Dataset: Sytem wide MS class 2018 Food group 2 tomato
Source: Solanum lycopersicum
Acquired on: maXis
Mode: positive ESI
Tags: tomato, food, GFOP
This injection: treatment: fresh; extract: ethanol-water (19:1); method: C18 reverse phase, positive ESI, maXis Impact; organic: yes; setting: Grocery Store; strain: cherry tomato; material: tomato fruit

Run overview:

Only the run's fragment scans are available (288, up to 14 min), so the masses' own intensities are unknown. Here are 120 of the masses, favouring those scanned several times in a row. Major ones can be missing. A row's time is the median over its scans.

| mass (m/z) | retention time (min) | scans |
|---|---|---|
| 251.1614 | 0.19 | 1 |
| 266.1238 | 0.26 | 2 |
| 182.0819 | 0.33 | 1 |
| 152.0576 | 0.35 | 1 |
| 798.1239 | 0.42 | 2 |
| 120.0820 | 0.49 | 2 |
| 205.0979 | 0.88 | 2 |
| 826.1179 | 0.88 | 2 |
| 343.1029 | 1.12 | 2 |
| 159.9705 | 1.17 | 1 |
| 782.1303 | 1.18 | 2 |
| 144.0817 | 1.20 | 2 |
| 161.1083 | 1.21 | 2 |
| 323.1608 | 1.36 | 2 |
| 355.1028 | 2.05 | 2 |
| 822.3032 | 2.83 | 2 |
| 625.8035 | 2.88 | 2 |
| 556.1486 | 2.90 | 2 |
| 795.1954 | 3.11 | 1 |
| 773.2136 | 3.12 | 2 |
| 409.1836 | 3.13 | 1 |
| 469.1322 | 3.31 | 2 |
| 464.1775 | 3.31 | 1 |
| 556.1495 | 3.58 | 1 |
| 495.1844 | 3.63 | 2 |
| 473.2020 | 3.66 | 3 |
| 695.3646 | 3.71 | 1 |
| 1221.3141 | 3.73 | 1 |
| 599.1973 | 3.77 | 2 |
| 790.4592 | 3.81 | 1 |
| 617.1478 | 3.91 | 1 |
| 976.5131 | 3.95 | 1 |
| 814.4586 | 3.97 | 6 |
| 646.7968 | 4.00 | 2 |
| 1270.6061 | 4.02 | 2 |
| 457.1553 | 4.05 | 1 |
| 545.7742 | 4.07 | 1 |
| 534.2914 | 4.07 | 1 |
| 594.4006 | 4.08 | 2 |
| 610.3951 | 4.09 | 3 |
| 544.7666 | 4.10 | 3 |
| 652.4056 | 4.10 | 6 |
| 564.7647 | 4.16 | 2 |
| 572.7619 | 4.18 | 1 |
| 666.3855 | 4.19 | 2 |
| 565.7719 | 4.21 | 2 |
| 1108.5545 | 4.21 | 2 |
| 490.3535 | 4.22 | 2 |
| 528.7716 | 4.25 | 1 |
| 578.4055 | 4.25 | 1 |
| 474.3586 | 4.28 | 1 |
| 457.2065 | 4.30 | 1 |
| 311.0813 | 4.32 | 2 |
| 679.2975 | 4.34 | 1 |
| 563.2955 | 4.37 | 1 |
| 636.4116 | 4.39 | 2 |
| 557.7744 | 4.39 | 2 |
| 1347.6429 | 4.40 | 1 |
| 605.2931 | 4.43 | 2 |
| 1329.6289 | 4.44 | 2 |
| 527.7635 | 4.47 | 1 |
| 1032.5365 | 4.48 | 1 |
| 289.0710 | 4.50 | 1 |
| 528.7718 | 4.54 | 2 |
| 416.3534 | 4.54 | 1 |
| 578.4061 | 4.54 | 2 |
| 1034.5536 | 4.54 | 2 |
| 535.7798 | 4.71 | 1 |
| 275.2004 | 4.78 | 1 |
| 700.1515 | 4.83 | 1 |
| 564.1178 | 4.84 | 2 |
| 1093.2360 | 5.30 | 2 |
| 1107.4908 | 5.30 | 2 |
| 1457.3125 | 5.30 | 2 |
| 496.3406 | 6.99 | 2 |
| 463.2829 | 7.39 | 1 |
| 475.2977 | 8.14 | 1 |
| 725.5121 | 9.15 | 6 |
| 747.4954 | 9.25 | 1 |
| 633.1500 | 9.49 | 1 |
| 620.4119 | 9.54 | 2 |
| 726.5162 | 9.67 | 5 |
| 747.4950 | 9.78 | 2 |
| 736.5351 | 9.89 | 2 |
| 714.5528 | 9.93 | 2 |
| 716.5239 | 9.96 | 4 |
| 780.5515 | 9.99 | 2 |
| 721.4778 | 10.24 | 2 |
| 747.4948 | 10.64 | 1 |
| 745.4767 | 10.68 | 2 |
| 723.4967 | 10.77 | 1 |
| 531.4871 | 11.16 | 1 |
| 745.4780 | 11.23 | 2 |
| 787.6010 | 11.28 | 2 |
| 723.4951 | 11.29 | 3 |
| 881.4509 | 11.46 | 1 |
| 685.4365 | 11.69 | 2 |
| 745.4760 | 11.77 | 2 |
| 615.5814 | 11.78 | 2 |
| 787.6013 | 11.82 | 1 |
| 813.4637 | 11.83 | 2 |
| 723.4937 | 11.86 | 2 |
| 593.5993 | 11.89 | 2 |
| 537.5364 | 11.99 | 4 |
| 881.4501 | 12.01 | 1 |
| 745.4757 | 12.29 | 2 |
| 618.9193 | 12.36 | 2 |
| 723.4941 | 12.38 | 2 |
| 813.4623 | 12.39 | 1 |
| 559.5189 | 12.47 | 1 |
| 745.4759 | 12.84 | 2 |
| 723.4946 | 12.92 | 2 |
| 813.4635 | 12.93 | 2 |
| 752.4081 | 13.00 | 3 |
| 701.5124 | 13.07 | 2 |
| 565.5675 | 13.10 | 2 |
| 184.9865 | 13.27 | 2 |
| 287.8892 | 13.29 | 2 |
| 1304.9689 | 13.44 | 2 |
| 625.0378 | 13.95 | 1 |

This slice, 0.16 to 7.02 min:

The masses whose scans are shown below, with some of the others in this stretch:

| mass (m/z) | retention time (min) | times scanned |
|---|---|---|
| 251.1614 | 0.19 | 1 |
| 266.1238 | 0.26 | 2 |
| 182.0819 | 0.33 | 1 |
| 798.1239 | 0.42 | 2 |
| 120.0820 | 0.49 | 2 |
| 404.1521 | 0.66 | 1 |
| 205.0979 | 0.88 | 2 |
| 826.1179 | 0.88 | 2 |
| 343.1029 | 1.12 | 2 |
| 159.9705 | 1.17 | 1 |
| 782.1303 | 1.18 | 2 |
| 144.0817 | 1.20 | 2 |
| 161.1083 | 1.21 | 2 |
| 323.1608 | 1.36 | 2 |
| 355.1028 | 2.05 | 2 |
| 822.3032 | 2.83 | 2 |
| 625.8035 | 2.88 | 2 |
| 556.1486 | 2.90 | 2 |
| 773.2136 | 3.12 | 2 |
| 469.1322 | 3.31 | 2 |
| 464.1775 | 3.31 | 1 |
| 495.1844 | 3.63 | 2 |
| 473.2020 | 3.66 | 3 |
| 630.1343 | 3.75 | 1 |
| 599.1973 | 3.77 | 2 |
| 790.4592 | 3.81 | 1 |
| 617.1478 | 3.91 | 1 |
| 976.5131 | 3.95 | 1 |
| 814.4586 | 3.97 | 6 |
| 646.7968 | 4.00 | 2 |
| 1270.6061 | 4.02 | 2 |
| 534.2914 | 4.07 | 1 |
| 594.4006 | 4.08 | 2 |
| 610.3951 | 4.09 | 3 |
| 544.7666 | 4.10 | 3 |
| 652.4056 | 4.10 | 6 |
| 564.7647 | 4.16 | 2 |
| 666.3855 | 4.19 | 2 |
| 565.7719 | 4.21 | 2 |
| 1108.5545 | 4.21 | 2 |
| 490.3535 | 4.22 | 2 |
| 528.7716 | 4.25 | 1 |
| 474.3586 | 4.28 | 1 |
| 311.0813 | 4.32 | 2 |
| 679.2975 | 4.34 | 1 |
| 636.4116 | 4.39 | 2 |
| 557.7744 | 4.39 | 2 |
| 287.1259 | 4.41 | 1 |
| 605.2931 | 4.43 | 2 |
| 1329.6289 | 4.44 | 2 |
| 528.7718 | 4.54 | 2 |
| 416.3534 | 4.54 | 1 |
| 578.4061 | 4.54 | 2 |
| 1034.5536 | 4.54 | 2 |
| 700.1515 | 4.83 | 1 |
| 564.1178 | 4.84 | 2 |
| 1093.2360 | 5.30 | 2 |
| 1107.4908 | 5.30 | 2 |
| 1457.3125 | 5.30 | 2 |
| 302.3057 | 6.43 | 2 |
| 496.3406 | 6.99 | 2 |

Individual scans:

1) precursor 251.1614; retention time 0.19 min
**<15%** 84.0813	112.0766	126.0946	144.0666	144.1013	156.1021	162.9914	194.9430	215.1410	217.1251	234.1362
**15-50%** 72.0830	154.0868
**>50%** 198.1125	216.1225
Neutral losses: 2 H2O to 215.1410. Low-mass fragments fit 84.0813 C5H10N+. Formula: undetermined. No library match.

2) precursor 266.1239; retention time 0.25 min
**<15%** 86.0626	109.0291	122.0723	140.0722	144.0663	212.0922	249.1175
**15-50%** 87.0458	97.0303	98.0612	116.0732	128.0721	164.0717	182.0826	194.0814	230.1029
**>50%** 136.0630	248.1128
C10H20NO7+; most likely C10H19NO7 as [M+H]+. No structure assigned. Estimated probability 0.86.
Annotated peaks: 87.0458 C4H7O2+ (loss of C6H13NO5) | 97.0303 C5H5O2+ | 98.0612 C5H8NO+ (loss of C5H12O6) | 109.0291 C6H5O2+ | 128.0721 C6H10NO2+ (loss of C4H10O5) | 140.0722 C7H10NO2+ | 144.0663 C6H10NO3+ (loss of C4H10O4) | 164.0717 C9H10NO2+ | 182.0826 C9H12NO3+ | 194.0814 C10H12NO3+ | 212.0922 C10H14NO4+ (loss of 3 H2O) | 230.1029 C10H16NO5+ (loss of 2 H2O) | 248.1128 C10H18NO6+ (loss of H2O)
Ranked candidates for C10H19NO7 [M+H]+: 1-[(3-carboxypropyl)amino]-1-deoxy-fructofuranose, O=C(O)CCCNCC1(O)OC(CO)C(O)C1O 19% | O=C(O)CCCNCC1(O)OCC(O)C(O)C1O 7% | O=CC(NCCCC(=O)O)C(O)C(O)C(O)CO (in silico) 4% | O=C(O)CCCNC1C(O)OC(CO)C(O)C1O 4% | none of these 66%

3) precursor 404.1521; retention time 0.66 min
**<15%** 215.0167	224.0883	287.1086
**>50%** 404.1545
Ion formula probably C15H27NNaO10+. This scan alone may not settle the call.

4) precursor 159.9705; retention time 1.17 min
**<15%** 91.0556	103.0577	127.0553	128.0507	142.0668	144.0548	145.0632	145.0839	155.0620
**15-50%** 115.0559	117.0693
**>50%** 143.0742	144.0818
Formula: undetermined. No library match.

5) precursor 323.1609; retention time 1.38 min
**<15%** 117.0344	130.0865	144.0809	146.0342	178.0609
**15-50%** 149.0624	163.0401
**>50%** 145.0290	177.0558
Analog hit: Feruloylputrescine | COc1cc(C=CC(=O)NCCCCN)ccc1O | [M+H]+ | delta +58.0055 | +C2H2O2. Ion C16H23N2O5+, neutral C16H22N2O5. The formula is firmer than the structure.
Annotated peaks: 117.0344 C8H5O+ | 130.0865 C6H12NO2+ (loss of C10H11NO3) | 145.0290 C9H5O2+ (loss of C7H18N2O3) | 163.0401 C9H7O3+ (loss of C7H16N2O2) | 177.0558 C10H9O3+ (loss of C6H14N2O2)

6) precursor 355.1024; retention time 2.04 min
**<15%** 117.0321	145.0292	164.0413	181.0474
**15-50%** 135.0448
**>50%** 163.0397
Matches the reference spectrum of Chlorogenic Acid. Formula C16H18O9, ion [M+H]+, structure O=C(C=Cc1ccc(O)c(O)c1)OC1CC(O)(C(=O)O)CC(O)C1O. The spectrum does not separate it from Cryptochlorogenic acid (O=C(C=Cc1ccc(O)c(O)c1)OC1C(O)CC(O)(C(=O)O)CC1O).
Annotated peaks: 135.0448 C8H7O2+ | 145.0292 C9H5O2+ | 163.0397 C9H7O3+ (loss of C7H12O6)

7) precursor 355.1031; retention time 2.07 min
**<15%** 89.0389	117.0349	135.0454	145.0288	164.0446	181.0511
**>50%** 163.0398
C16H18O9, seen as [M+H]+. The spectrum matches Chlorogenic Acid, O=C(C=Cc1ccc(O)c(O)c1)OC1CC(O)(C(=O)O)CC(O)C1O (MSI level 2). Could also be Cryptochlorogenic acid (O=C(C=Cc1ccc(O)c(O)c1)OC1C(O)CC(O)(C(=O)O)CC1O). Class: Organic oxygen compounds > Organooxygen compounds.
Annotated peaks: 89.0389 C7H5+ | 117.0349 C8H5O+ | 135.0454 C8H7O2+ | 145.0288 C9H5O2+ | 163.0398 C9H7O3+ (loss of C7H12O6)

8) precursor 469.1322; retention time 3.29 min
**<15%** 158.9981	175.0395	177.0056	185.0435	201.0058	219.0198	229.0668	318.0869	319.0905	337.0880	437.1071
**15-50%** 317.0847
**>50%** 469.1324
Likely Gaultherin, COC(=O)c1ccccc1OC1OC(COC2OCC(O)C(O)C2O)C(O)C(O)C1O or a close isomer (C19H26O12, [M+Na]+). Estimated probability 0.89. Class: Organooxygen compounds.
Annotated peaks: 175.0395 C10H7O3+ | 185.0435 C6H10NaO5+ | 229.0668 C17H9O+ | 317.0847 C11H18NaO9+ (loss of C8H8O3) | 437.1071 C18H22NaO11+ (loss of CH4O) | 469.1324 precursor
Ranked candidates for C19H26O12 [M+Na]+: Gaultherin, COC(=O)c1ccccc1OC1OC(COC2OCC(O)C(O)C2O)C(O)C(O)C1O 40% | none of these 60%

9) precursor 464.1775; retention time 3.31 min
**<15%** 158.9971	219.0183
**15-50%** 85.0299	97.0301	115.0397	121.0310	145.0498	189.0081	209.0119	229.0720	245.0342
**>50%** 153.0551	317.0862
Elutes with scan 8, and together they fit one molecule, C19H26O12, as [M+Na]+ there and [M+NH4]+ here. Likely Gaultherin, COC(=O)c1ccccc1OC1OC(COC2OCC(O)C(O)C2O)C(O)C(O)C1O or a close isomer (C19H26O12, [M+NH4]+). Estimated probability 0.86.
Annotated peaks: 85.0299 C4H5O2+ | 97.0301 C5H5O2+ | 115.0397 C5H7O3+ | 145.0498 C6H9O4+ | 153.0551 C8H9O3+ | 229.0720 C10H13O6+
Ranked candidates for C19H26O12 [M+NH4]+: Gaultherin, COC(=O)c1ccccc1OC1OC(COC2OCC(O)C(O)C2O)C(O)C(O)C1O 28% | none of these 72%

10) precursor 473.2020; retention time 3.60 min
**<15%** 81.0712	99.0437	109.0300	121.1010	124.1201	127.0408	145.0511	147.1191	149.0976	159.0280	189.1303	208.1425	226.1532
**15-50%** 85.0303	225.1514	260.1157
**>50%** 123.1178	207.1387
Ion formula C22H33O11+; adduct and structure open. Estimated probability 0.95.
Annotated peaks: 81.0712 C6H9+ | 85.0303 C4H5O2+ | 99.0437 C5H7O2+ | 109.0300 C6H5O2+ | 121.1010 C9H13+ | 123.1178 C9H15+ | 127.0408 C6H7O3+ | 145.0511 C6H9O4+ | 147.1191 C11H15+ | 149.0976 C10H13O+ | 189.1303 C13H17O+ | 207.1387 C13H19O2+ | 225.1514 C13H21O3+

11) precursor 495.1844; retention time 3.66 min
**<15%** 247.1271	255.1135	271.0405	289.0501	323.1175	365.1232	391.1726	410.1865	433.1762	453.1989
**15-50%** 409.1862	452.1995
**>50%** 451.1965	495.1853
C22H32NaO11+; most likely C22H32O11 as [M+Na]+. No structure assigned. Estimated probability 0.94.
Annotated peaks: 391.1726 C19H28NaO7+ (loss of C3H4O4) | 409.1862 C19H30NaO8+ (loss of C3H2O3) | 433.1762 C19H29O11+ (loss of C3H3Na) | 451.1965 C21H32NaO9+ (loss of CO2) | 495.1853 precursor

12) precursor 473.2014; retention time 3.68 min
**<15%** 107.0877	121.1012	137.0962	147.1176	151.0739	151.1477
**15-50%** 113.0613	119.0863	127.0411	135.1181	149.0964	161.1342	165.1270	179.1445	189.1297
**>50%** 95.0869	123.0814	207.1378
Comes out with scan 11, and the two masses fit one molecule, C22H32O11, as [M+Na]+ there and [M+H]+ here. The ion is then C22H33O11+.
Annotated peaks: 95.0869 C7H11+ | 113.0613 C6H9O2+ | 119.0863 C9H11+ | 121.1012 C9H13+ | 123.0814 C8H11O+ | 127.0411 C6H7O3+ | 135.1181 C10H15+ | 137.0962 C9H13O+ | 147.1176 C11H15+ | 149.0964 C10H13O+ | 161.1342 C12H17+ | 179.1445 C12H19O+ | 189.1297 C13H17O+ | 207.1378 C13H19O2+

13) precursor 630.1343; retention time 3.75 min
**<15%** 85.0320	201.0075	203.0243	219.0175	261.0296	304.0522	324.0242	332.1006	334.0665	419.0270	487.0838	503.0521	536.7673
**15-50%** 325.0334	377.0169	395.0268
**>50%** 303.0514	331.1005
Ranked ion formulas (unconfirmed): C25H28NO18+ 0.28. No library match.

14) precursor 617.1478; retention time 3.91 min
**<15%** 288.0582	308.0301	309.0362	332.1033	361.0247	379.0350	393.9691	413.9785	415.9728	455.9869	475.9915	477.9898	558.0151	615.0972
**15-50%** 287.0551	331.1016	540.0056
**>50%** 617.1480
Ion formula C27H30NaO15+; adduct and structure open.

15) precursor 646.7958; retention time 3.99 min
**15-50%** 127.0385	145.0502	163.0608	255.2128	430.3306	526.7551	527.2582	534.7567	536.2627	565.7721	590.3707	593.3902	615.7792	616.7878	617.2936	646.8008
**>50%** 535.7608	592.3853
Neutral losses: CH2O to 616.7878. Formula: undetermined. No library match.

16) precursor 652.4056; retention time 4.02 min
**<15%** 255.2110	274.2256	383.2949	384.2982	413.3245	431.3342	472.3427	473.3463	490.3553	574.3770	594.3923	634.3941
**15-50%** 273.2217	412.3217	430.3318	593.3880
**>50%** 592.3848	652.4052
C35H58NO10+; most likely C35H57NO10 as [M+H]+. No structure assigned. Estimated probability 0.95. Class: Steroids and steroid derivatives.
Annotated peaks: 255.2110 C19H27+ | 273.2217 C19H29O+ | 383.2949 C26H39O2+ | 490.3553 C29H48NO5+ (loss of C6H10O5) | 574.3770 C33H52NO7+ (loss of C2H6O3) | 592.3848 C33H54NO8+ (loss of C2H4O2) | 652.4052 precursor
Ranked candidates for C35H57NO10 [M+H]+: CC(=O)OC1CC(CO)CNC12OC1CC3C4CCC5CC(OC6OC(CO)C(O)C(O)C6O)CCC5(C)C4CCC3(C)C1C2C (in silico) 15% | none of these 85%

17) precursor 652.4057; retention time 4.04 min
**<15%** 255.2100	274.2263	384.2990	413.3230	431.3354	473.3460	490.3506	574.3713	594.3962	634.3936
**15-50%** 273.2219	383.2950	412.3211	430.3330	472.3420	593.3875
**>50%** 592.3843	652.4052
C35H58NO10+; most likely C35H57NO10 as [M+H]+. No structure assigned. Estimated probability 0.95. Class: Steroids and steroid derivatives.
Annotated peaks: 273.2219 C19H29O+ | 383.2950 C26H39O2+ | 430.3330 C27H44NO3+ | 592.3843 C33H54NO8+ (loss of C2H4O2) | 652.4052 precursor
Ranked candidates for C35H57NO10 [M+H]+: CC(=O)OC1CC(CO)CNC12OC1CC3C4CCC5CC(OC6OC(CO)C(O)C(O)C6O)CCC5(C)C4CCC3(C)C1C2C (in silico) 15% | none of these 85%

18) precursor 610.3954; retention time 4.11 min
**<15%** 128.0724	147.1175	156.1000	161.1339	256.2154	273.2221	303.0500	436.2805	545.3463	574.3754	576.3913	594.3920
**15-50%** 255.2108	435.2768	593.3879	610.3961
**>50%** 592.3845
C33H56NO9+; most likely C33H55NO9 as [M+H]+. No structure assigned. Estimated probability 0.95. Class: Steroids and steroid derivatives.
Annotated peaks: 161.1339 C12H17+ | 255.2108 C19H27+ | 303.0500 C15H11O7+ | 435.2768 C25H39O6+ (loss of C8H17NO3) | 592.3845 C33H54NO8+ (loss of H2O) | 610.3961 precursor
Ranked candidates for C33H55NO9 [M+H]+: CC1C2C(CC3C4CCC5CC(OC6OC(CO)C(O)C(O)C6O)CCC5(C)C4CCC32C)OC12NCC(CO)CC2O (in silico) 18% | none of these 82%

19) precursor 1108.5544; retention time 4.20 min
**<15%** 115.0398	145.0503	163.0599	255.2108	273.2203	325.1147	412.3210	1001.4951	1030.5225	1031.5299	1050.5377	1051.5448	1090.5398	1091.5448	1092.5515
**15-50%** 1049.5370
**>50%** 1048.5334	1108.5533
Tentatively CC(=O)OC1C(C)CNC2C(C)C3C(CC4C5CCC6CC(OC7OC(CO)C(OC8OC(CO)C(O)C(OC9OCC(O)C(O)C9O)C8OC8OC(CO)C(O)C(O)C8O)C(O)C7O)CCC6(C)C5CCC43C)OC21O or a related isomer (C52H85NO24, [M+H]+). Estimated probability 0.67. Class: Steroids and steroid derivatives. This scan alone may not settle the call.
Annotated peaks: 255.2108 C19H27+ | 1030.5225 C50H80NO21+ (loss of C2H6O3) | 1031.5299 C47H83O24+ (loss of C5H3N) | 1048.5334 C50H82NO22+ (loss of C2H4O2) | 1051.5448 C50H83O23+ (loss of C2H3NO) | 1108.5533 precursor
Ranked candidates for C52H85NO24 [M+H]+: CC(=O)OC1C(C)CNC2C(C)C3C(CC4C5CCC6CC(OC7OC(CO)C(OC8OC(CO)C(O)C(OC9OCC(O)C(O)C9O)C8OC8OC(CO)C(O)C(O)C8O)C(O)C7O)CCC6(C)C5CCC43C)OC21O 14% | CC(=O)OC1CC(CO)CNC12OC1CC3C4CCC5CC(OC6OC(CO)C(OC7OC(CO)C(O)C(OC8OCC(O)C(O)C8O)C7OC7OC(CO)C(O)C(O)C7O)C(O)C6O)CCC5(C)C4CCC3(C)C1C2C (in silico) 4% | none of these 82%

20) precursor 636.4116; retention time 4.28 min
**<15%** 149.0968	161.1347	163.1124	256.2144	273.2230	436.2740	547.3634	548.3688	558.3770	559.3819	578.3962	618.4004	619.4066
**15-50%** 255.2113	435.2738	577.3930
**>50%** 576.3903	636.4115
C35H58NO9+; most likely C35H57NO9 as [M+H]+. No structure assigned. Estimated probability 0.95. Class: Steroids and steroid derivatives.
Annotated peaks: 149.0968 C10H13O+ | 161.1347 C12H17+ | 163.1124 C11H15O+ | 255.2113 C19H27+ | 273.2230 C19H29O+ | 435.2738 C25H39O6+ | 436.2740 C24H38NO6+ | 547.3634 C32H51O7+ (loss of C3H7NO2) | 576.3903 C33H54NO7+ (loss of C2H4O2) | 618.4004 C35H56NO8+ (loss of H2O) | 636.4115 precursor
Ranked candidates for C35H57NO9 [M+H]+: CC(=O)OC1CC(C)CNC12OC1CC3C4CCC5CC(OC6OC(CO)C(O)C(O)C6O)CCC5(C)C4CCC3(C)C1C2C (in silico) 19% | none of these 81%

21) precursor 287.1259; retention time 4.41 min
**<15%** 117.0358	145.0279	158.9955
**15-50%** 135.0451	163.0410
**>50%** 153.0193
Probably not a sample metabolite as such: calcium adduct ion, CaC9H24N2O4Na+. Estimated probability 0.50.

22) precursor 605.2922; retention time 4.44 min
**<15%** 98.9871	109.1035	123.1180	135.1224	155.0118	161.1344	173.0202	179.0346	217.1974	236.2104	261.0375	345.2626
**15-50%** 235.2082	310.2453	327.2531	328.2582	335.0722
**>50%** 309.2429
Low-mass fragments fit 161.1344 C12H17+, 123.1180 C9H15+. Formula: undetermined. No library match.

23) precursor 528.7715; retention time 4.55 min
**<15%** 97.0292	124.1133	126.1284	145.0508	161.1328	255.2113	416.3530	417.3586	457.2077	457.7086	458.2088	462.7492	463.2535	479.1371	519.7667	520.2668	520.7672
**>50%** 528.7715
Low-mass fragments fit 126.1284 C8H16N+, 124.1133 C8H14N+. Formula: undetermined. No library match.

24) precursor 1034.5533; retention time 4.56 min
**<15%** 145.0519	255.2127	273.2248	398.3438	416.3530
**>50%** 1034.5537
[M+H]+ of C50H83NO21: Tomatine, CC1CCC2(NC1)OC1CC3C4CCC5CC(OC6OC(CO)C(OC7OC(CO)C(O)C(OC8OCC(O)C(O)C8O)C7OC7OC(CO)C(O)C(O)C7O)C(O)C6O)CCC5(C)C4CCC3(C)C1C2C, or an isomer much like it. Estimated probability 0.91. Class: Steroids and steroid derivatives.
Annotated peaks: 145.0519 C6H9O4+ | 255.2127 C19H27+ | 273.2248 C19H29O+ | 398.3438 C27H44NO+ | 1034.5537 precursor
Ranked candidates for C50H83NO21 [M+H]+: Tomatine, CC1CCC2(NC1)OC1CC3C4CCC5CC(OC6OC(CO)C(OC7OC(CO)C(O)C(OC8OCC(O)C(O)C8O)C7OC7OC(CO)C(O)C(O)C7O)C(O)C6O)CCC5(C)C4CCC3(C)C1C2C 38% | CC1CCC2(NC1)OC1CC3C4CCC5CC(OC6OC(CO)C(OC7OC(CO)C(OC8OCC(O)C(O)C8O)C(O)C7OC7OC(CO)C(O)C(O)C7O)C(O)C6O)CCC5(C)C4CCC3(C)C1C2C 13% | CC1CCC2(NC1)OC1CC3C4CCC5CC(OC6OC(CO)C(OC7OC(CO)C(O)C(OC8OCC(O)C(O)C8OC8OC(CO)C(O)C(O)C8O)C7O)C(O)C6O)CCC5(C)C4CCC3(C)C1C2C 13% | CC1CCC2(NC1)OC1CC3C4CCC5CC(OC6OC(CO)C(OC7OC(CO)C(O)C(OC8OCC(O)C(O)C8O)C7O)C(O)C6OC6OC(CO)C(O)C(O)C6O)CCC5(C)C4CCC3(C)C1C2C 9% | CC1CCC2(NC1)OC1CC3C4CCC5CC(OC6OC(CO)C(OC7OC(CO)C(O)C(O)C7OC7OC(CO)C(O)C(O)C7O)C(OC7OCC(O)C(O)C7O)C6O)CCC5(C)C4CCC3(C)C1C2C 9% | none of these 18%

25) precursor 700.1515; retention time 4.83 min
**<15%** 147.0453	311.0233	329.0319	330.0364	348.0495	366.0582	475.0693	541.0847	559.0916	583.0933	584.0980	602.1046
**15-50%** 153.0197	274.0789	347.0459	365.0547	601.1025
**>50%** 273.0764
Ranked ion formulas (unconfirmed): C32H30NO17+ 0.33. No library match.

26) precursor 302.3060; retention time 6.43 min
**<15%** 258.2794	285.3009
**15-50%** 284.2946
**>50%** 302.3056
Ion formula C18H40NO2+; adduct and structure open. Estimated probability 1.00.
Annotated peaks: 258.2794 C16H36NO+ (loss of C2H4O) | 284.2946 C18H38NO+ (loss of H2O) | 302.3056 precursor

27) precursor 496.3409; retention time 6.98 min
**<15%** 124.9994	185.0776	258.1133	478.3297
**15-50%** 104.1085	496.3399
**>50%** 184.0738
LPC 16:0, C24H50NO7P, [M+H]+; lysophosphatidylcholine by its class-specific fragments. The spectrum gives chain length, not branching or attachment site.
Annotated peaks: 104.1085 C5H14NO+ | 184.0738 C5H15NO4P+ | 478.3297 C24H49NO6P+ (loss of H2O) | 496.3399 precursor

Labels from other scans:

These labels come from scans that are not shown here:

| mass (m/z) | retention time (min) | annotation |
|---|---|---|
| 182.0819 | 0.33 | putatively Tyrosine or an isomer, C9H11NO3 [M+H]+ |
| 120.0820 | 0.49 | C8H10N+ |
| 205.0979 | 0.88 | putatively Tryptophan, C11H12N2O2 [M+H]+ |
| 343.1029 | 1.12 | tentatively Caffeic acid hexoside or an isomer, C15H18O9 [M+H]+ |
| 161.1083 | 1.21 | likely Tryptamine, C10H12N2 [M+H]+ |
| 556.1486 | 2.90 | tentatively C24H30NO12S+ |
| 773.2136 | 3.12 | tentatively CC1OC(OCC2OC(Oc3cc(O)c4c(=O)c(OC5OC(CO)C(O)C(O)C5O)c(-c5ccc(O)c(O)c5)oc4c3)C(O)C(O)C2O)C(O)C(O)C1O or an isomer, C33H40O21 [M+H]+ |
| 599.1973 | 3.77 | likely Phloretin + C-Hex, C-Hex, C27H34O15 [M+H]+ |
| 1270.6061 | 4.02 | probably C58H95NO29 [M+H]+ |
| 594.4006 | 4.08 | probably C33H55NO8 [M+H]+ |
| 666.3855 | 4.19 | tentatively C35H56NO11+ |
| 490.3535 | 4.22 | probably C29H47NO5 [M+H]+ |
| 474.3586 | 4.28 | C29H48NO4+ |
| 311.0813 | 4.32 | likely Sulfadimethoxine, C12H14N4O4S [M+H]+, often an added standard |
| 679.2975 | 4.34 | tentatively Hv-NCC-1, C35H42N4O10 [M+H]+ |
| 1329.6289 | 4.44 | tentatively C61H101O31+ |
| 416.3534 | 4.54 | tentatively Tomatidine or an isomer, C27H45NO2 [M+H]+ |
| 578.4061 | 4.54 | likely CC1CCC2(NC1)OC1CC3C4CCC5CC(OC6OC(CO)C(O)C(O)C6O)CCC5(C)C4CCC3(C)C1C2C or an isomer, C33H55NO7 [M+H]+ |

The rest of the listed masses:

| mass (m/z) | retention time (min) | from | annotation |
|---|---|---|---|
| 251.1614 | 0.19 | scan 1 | unlabelled |
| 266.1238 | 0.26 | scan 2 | probably C10H19NO7 [M+H]+ |
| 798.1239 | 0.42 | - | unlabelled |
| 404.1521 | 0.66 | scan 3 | tentatively C15H27NNaO10+ |
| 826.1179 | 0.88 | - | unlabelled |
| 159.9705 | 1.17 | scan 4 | unlabelled |
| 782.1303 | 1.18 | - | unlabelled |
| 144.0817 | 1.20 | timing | probably [M+H-NH3]+ of the molecule that gives 161.1083 (likely Tryptamine) |
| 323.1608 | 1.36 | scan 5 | probably C16H22N2O5 [M+H]+ |
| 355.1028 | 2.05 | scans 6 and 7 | putatively Chlorogenic Acid or an isomer, C16H18O9 [M+H]+ |
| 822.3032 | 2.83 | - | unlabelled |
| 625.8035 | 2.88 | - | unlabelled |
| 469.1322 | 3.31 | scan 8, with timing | probably [M+Na]+ of the molecule that gives 464.1775 (likely Gaultherin or an isomer) |
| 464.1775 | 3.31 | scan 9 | likely Gaultherin or an isomer, C19H26O12 [M+NH4]+ |
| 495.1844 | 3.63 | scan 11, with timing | probably [M+Na]+ of the molecule that gives 473.2020 (C22H32O11) |
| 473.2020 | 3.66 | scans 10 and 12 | probably C22H32O11 [M+H]+ |
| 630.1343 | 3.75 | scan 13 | unlabelled |
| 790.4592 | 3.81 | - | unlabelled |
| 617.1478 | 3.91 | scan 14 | probably C27H30NaO15+ |
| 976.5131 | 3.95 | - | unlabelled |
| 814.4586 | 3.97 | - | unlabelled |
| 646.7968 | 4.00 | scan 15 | unlabelled |
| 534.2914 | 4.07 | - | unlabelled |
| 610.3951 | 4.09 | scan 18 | probably C33H55NO9 [M+H]+ |
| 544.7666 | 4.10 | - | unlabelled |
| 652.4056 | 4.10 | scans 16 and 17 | probably C35H57NO10 [M+H]+ |
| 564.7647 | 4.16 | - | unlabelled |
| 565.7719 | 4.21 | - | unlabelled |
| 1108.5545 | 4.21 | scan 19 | tentatively CC(=O)OC1C(C)CNC2C(C)C3C(CC4C5CCC6CC(OC7OC(CO)C(OC8OC(CO)C(O)C(OC9OCC(O)C(O)C9O)C8OC8OC(CO)C(O)C(O)C8O)C(O)C7O)CCC6(C)C5CCC43C)OC21O or an isomer, C52H85NO24 [M+H]+ |
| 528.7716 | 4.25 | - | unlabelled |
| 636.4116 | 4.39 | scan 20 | probably C35H57NO9 [M+H]+ |
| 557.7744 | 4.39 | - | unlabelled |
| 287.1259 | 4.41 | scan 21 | probably a calcium adduct ion |
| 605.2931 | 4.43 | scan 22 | unlabelled |
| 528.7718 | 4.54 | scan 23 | unlabelled |
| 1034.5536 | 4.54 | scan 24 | Tomatine or an isomer, C50H83NO21 [M+H]+ |
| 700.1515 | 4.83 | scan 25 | unlabelled |
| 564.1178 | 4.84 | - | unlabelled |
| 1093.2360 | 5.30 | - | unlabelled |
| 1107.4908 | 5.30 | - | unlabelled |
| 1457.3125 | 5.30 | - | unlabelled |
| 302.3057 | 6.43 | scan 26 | C18H40NO2+ |
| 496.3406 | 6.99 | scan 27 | LPC 16:0, C24H50NO7P [M+H]+ |

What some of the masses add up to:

- At 1.21 min, 2 masses probably come from one molecule, likely Tryptamine (C10H12N2): 161.1083 [M+H]+ and 144.0817 [M+H-NH3]+.
- At 3.31 min, 2 masses probably come from one molecule, likely Gaultherin or an isomer (C19H26O12): 464.1775 [M+NH4]+ and 469.1322 [M+Na]+.
- At 3.66 min, 2 masses probably come from one molecule, C22H32O11: 473.2020 [M+H]+ and 495.1844 [M+Na]+.